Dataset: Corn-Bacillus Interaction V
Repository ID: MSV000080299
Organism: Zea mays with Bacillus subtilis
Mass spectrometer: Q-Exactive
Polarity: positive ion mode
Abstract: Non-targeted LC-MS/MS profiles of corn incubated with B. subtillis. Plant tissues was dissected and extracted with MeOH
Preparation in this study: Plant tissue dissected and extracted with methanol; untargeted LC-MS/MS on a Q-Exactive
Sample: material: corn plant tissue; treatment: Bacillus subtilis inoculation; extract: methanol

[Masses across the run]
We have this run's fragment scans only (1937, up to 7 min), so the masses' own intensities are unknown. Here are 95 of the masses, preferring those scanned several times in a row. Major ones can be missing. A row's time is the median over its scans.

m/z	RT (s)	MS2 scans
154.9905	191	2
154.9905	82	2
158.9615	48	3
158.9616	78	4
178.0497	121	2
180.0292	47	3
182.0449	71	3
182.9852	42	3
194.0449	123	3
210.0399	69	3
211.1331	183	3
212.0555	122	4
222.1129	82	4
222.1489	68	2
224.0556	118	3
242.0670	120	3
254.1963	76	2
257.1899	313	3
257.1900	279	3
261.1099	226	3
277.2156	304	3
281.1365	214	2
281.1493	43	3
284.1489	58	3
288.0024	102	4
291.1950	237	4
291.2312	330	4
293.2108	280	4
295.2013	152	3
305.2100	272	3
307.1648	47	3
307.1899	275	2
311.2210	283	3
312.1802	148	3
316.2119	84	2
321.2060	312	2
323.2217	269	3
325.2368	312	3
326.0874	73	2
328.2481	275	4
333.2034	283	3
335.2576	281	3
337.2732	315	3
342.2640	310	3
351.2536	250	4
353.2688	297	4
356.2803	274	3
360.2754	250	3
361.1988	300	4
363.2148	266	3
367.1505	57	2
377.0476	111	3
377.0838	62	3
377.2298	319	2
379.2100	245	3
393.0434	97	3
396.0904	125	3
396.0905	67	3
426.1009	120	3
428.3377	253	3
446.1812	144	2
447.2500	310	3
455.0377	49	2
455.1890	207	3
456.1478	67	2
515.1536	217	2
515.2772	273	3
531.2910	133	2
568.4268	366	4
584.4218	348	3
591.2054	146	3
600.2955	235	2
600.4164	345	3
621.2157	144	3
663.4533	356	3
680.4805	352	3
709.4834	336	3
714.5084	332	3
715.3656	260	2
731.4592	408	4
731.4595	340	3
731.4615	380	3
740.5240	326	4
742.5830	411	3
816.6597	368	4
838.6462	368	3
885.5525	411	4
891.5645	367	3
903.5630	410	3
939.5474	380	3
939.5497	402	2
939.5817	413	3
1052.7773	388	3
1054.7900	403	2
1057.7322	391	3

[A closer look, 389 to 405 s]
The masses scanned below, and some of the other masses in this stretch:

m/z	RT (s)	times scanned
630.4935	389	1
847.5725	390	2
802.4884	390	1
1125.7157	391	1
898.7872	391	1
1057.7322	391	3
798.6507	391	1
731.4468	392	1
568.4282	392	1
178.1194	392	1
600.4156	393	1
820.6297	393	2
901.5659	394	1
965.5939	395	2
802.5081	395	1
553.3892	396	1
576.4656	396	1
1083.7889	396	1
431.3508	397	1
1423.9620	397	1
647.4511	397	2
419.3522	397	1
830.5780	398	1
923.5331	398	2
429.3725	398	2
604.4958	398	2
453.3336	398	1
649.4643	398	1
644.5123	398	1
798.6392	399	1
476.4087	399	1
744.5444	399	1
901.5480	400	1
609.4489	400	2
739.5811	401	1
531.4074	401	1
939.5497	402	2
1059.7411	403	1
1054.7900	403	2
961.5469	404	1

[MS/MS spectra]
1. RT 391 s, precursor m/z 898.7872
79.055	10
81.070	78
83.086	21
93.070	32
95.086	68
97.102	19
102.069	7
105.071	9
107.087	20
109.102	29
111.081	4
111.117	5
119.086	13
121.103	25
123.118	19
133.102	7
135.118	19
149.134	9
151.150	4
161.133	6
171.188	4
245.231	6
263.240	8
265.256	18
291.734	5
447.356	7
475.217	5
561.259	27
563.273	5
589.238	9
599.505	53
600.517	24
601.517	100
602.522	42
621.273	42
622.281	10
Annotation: Composition C57H104NO6+; not identified further.
Fragment ions:
  79.055 C6H7+
  81.070 C6H9+
  83.086 C6H11+
  93.070 C7H9+
  95.086 C7H11+
  97.102 C7H13+
  105.071 C8H9+
  107.087 C8H11+
  109.102 C8H13+
  111.081 C7H11O+
  111.117 C8H15+
  119.086 C9H11+
  133.102 C10H13+
  161.133 C12H17+
  599.505 C39H67O4+
  600.517 C35H70NO6+
  601.517 C39H69O4+

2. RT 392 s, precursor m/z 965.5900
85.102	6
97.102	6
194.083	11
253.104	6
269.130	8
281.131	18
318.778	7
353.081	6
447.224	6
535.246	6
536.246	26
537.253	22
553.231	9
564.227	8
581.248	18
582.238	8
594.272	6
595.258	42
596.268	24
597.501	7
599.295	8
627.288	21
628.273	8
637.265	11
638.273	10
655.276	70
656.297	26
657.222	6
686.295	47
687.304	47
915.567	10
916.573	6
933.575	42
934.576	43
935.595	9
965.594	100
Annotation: By mass alone: 85.102 C6H13+. No formula scored well. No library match.

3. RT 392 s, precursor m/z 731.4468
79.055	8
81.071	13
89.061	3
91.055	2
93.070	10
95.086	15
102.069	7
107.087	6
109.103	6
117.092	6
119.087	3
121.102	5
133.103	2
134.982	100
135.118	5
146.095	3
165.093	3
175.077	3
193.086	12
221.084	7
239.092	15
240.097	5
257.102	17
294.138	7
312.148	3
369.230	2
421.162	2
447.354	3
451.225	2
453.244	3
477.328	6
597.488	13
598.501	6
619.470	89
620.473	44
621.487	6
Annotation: By mass alone: 121.102 C9H13+, 117.092 C6H13O2+, 107.087 C8H11+, 95.086 C7H11+, 93.070 C7H9+, 81.071 C6H9+, 79.055 C6H7+. No formula scored well. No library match.

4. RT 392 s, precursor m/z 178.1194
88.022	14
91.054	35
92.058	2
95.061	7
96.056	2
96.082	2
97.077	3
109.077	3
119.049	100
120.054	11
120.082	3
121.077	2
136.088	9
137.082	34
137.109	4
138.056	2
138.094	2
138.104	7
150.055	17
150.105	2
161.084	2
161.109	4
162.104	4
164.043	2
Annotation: No formula scored well. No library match.

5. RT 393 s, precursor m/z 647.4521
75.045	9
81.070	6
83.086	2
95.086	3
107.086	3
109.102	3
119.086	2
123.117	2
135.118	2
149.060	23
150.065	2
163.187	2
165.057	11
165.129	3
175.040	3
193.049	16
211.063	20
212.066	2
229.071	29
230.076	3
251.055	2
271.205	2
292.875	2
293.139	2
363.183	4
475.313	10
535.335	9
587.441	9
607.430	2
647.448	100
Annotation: Ion formula probably C36H64NaO8+. This scan alone may not settle the call.
Fragment ions:
  75.045 C3H7O2+
  81.070 C6H9+
  83.086 C6H11+
  95.086 C7H11+
  107.086 C8H11+
  109.102 C8H13+
  119.086 C9H11+
  123.117 C9H15+
  135.118 C10H15+
  149.060 C9H9O2+
  165.129 C11H17O+
  175.040 C10H7O3+
  193.049 C10H9O4+
  229.071 C10H13O6+
  251.055 C12H11O6+
  271.205 C19H27O+
  293.139 C16H21O5+
  647.448 precursor

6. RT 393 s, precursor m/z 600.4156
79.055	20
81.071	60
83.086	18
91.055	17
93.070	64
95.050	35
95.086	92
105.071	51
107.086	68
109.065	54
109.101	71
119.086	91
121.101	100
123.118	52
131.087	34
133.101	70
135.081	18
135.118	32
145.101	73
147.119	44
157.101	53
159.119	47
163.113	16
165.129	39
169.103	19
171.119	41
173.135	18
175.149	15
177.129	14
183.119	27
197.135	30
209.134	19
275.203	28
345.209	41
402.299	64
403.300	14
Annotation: By mass alone: 157.101 C12H13+, 145.101 C11H13+, 135.081 C9H11O+, 133.101 C10H13+, 121.101 C9H13+, 119.086 C9H11+, 109.101 C8H13+, 107.086 C8H11+, 105.071 C8H9+, 95.086 C7H11+, 95.050 C6H7O+, 93.070 C7H9+, 91.055 C7H7+, 83.086 C6H11+, 81.071 C6H9+, 79.055 C6H7+. Often a marker: 91.055 (benzyl or tropylium); isomers are possible. No formula scored well. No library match.

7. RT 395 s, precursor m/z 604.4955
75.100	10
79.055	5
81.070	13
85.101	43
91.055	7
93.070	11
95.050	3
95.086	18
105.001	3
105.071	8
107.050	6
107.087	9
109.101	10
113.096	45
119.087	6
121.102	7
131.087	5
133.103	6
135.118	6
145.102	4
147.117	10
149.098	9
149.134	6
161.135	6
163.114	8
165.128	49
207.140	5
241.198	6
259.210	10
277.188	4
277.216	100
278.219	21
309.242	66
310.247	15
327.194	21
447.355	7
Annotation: C37H66NO5+; most likely C37H62O5 as [M+NH4]+. No structure assigned.
Fragment ions:
  79.055 C6H7+
  81.070 C6H9+
  85.101 C6H13+
  91.055 C7H7+
  93.070 C7H9+
  95.086 C7H11+
  105.071 C8H9+
  107.050 C7H7O+
  107.087 C8H11+
  109.101 C8H13+
  113.096 C7H13O+
  119.087 C9H11+
  121.102 C9H13+
  147.117 C11H15+
  165.128 C11H17O+
  277.216 C18H29O2+
  309.242 C19H33O3+
  327.194 C21H27O3+

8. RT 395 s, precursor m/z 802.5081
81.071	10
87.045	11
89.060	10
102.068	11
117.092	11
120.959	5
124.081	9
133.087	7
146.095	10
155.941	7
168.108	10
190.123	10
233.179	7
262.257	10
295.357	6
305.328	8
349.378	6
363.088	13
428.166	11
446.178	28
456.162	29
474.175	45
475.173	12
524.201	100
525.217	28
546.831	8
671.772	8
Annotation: By mass alone: 89.060 C4H9O2+, 87.045 C4H7O2+, 81.071 C6H9+. No formula scored well. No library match.

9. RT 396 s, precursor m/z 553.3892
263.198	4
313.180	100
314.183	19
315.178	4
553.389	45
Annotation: C30H58NaO5S+; most likely C30H58O5S as [M+Na]+. No structure assigned.
Structure candidates for C30H58O5S [M+Na]+, most likely first:
  Didodecyl 3,3'-sulphinylbispropionate, CCCCCCCCCCCCOC(=O)CC[S+]([O-])CCC(=O)OCCCCCCCCCCCC 0.37
  something else 0.63
Fragment ions:
  263.198 C15H28NaO2+
  313.180 C15H30NaO3S+
  553.389 precursor

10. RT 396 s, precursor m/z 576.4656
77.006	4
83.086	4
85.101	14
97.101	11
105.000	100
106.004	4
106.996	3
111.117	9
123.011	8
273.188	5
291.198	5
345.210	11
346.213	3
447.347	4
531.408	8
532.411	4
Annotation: C32H66NO5S+; most likely C32H62O5S as [M+NH4]+. No structure assigned.
Structure candidates for C32H62O5S [M+NH4]+, most likely first:
  CCCCCCCCCCCCCCOC(=O)CCS(=O)CCC(=O)OCCCCCCCCCCCC (in silico) 0.19
  something else 0.81
Fragment ions:
  77.006 C2H5OS+
  83.086 C6H11+
  85.101 C6H13+
  97.101 C7H13+
  105.000 C3H5O2S+
  111.117 C8H15+
  123.011 C3H7O3S+
  273.188 C15H29O2S+
  291.198 C15H31O3S+
  531.408 C30H59O5S+ (loss of C2H7N)

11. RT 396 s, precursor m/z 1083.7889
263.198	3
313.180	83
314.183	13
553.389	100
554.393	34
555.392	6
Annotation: Comes out with scan 9, and together they fit one molecule, C30H58O5S, as [M+Na]+ there and [2M+Na]+ here. So this ion is probably C60H116NaO10S2+.

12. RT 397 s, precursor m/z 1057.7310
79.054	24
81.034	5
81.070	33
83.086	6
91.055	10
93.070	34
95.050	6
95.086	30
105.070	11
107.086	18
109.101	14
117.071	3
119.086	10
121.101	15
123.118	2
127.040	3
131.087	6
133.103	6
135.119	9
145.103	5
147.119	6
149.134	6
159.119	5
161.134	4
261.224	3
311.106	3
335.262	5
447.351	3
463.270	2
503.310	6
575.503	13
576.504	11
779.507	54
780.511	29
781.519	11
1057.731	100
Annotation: By mass alone: 121.101 C9H13+, 119.086 C9H11+, 117.071 C9H9+, 109.101 C8H13+, 107.086 C8H11+, 105.070 C8H9+, 95.086 C7H11+, 95.050 C6H7O+, 93.070 C7H9+, 91.055 C7H7+, 83.086 C6H11+, 81.070 C6H9+, 81.034 C5H5O+, 79.054 C6H7+. Often a marker: 91.055 (benzyl or tropylium); isomers are possible. No formula scored well. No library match.

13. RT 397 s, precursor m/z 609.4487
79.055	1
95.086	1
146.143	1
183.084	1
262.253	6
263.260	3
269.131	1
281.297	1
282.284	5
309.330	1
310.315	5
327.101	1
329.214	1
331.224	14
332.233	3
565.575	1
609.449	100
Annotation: Comes out with scan 7, and the two masses fit one molecule, C37H62O5, as [M+NH4]+ there and [M+Na]+ here. So this ion is probably C37H62NaO5+.

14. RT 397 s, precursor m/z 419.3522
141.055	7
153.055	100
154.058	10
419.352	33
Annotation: C27H47O3+; most likely C27H46O3 as [M+H]+. No structure assigned.
Structure candidates for C27H46O3 [M+H]+, most likely first:
  CCCCCCCCCCCCCCCCCCCCC1=CC(=O)C=C(OC)C1=O (in silico) 0.08
  COc1c(O)cc(O)cc1CCC(C)CCCC(C)CCCC(C)CCC=C(C)C 0.04
  something else 0.88
Fragment ions:
  141.055 C7H9O3+
  153.055 C8H9O3+
  419.352 precursor

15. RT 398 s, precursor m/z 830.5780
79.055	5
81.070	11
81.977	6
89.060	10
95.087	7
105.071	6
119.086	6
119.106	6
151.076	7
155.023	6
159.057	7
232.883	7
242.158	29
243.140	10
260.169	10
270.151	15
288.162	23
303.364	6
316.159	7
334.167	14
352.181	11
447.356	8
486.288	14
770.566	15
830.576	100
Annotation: By mass alone: 151.076 C9H11O2+, 119.106 C6H15O2+, 119.086 C9H11+, 95.087 C7H11+, 89.060 C4H9O2+, 81.070 C6H9+, 79.055 C6H7+. Often a marker: 89.060 (polyethylene glycol unit); isomers are possible. No formula scored well. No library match.

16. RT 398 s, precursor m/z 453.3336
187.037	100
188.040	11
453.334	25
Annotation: Ion formula probably C28H46NaO3+.
Structure candidates for C28H46O3 [M+Na]+, most likely first:
  Cc1c(O)cc2c(c1C=O)OC(C)(CCCC(C)CCCC(C)CCCC(C)C)CC2 0.11
  Cc1cc(O)c(C=O)c2c1OC(C)(CCCC(C)CCCC(C)CCCC(C)C)CC2 0.10
  CC(=O)c1c(O)ccc2c1OC(C)(CCCC(C)CCCC(C)CCCC(C)C)CC2 0.06
  CC(=O)c1cc2c(cc1O)OC(C)(CCCC(C)CCCC(C)CCCC(C)C)CC2 0.04
  something else 0.69
Fragment ions:
  187.037 C9H8NaO3+
  453.334 precursor

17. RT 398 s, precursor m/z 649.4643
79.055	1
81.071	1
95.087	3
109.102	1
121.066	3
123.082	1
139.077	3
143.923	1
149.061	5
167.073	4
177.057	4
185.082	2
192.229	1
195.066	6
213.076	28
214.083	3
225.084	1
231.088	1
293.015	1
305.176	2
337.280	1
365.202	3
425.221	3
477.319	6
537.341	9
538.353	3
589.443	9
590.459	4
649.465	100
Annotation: C36H66NaO8+; most likely C36H66O8 as [M+Na]+. No structure assigned. Likely class: Carboxylic acids and derivatives.
Fragment ions:
  81.071 C6H9+
  95.087 C7H11+
  121.066 C8H9O+
  149.061 C9H9O2+
  185.082 C9H13O4+
  195.066 C10H11O4+
  213.076 C10H13O5+
  305.176 C18H25O4+
  477.319 C26H46NaO6+ (loss of C10H20O2)
  537.341 C28H50NaO8+ (loss of C8H16)
  589.443 C34H62NaO6+ (loss of C2H4O2)
  590.459 C36H62O6+•
  649.465 precursor

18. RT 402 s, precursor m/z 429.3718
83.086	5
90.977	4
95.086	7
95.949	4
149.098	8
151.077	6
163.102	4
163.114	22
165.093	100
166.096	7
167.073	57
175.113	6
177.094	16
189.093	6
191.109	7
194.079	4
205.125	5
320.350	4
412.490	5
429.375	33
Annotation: Composition C29H49O2+; not identified further. This scan alone may not settle the call. Much of the strong signal is not assigned to this ion.

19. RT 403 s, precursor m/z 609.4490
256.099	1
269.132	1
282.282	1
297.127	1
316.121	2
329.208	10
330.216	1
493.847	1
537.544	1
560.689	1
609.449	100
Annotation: Appears at about the same time as scan 7, and together they fit one molecule, C37H62O5, as [M+NH4]+ there and [M+Na]+ here. That would make the ion C37H62NaO5+.
Fragment ions:
  329.208 C19H30NaO3+
  609.449 precursor

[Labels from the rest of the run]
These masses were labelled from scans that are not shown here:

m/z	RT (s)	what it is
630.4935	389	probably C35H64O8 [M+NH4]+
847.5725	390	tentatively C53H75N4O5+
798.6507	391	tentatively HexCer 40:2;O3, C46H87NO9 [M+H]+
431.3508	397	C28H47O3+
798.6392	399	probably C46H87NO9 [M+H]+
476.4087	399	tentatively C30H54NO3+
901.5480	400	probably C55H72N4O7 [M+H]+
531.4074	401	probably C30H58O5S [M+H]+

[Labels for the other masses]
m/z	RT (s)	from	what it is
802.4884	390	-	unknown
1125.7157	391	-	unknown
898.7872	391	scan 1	C57H104NO6+
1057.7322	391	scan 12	unknown
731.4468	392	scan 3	unknown
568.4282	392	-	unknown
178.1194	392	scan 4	unknown
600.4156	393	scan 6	unknown
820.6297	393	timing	probably [M+Na]+ of the molecule that gives 798.6507 (tentatively HexCer 40:2;O3)
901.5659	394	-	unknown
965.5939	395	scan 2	unknown
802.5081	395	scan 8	unknown
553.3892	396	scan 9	probably C30H58O5S [M+Na]+
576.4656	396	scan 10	probably C32H62O5S [M+NH4]+
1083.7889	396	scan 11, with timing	probably [2M+Na]+ of the molecule that gives 553.3892 (C30H58O5S)
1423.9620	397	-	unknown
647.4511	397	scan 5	tentatively C36H64NaO8+
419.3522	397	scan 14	probably C27H46O3 [M+H]+
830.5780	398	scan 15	unknown
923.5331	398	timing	probably [M+Na]+ of the molecule that gives 901.5480 (C55H72N4O7)
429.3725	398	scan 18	probably C29H49O2+ (the spectrum may be mixed)
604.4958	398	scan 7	probably C37H62O5 [M+NH4]+
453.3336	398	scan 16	tentatively C28H46NaO3+
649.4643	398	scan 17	probably C36H66O8 [M+Na]+
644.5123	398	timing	probably [M+NH4]+ of the molecule that gives 649.4643 (C36H66O8)
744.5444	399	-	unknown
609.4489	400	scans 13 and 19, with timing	probably [M+Na]+ of the molecule that gives 604.4958 (C37H62O5)
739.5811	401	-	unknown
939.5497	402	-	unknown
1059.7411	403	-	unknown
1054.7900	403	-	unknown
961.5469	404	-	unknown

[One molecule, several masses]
- At 391 s, 2 masses probably come from one molecule, tentatively HexCer 40:2;O3 (C46H87NO9): 798.6507 [M+H]+ and 820.6297 [M+Na]+.
- At 396 s, 2 masses probably come from one molecule, C30H58O5S: 553.3892 [M+Na]+ and 1083.7889 [2M+Na]+.
- At 398 s, 2 masses probably come from one molecule, C37H62O5: 604.4958 [M+NH4]+ and 609.4489 [M+Na]+.
- At 398 s, 2 masses probably come from one molecule, C36H66O8: 649.4643 [M+Na]+ and 644.5123 [M+NH4]+.
- At 400 s, 2 masses probably come from one molecule, C55H72N4O7: 901.5480 [M+H]+ and 923.5331 [M+Na]+.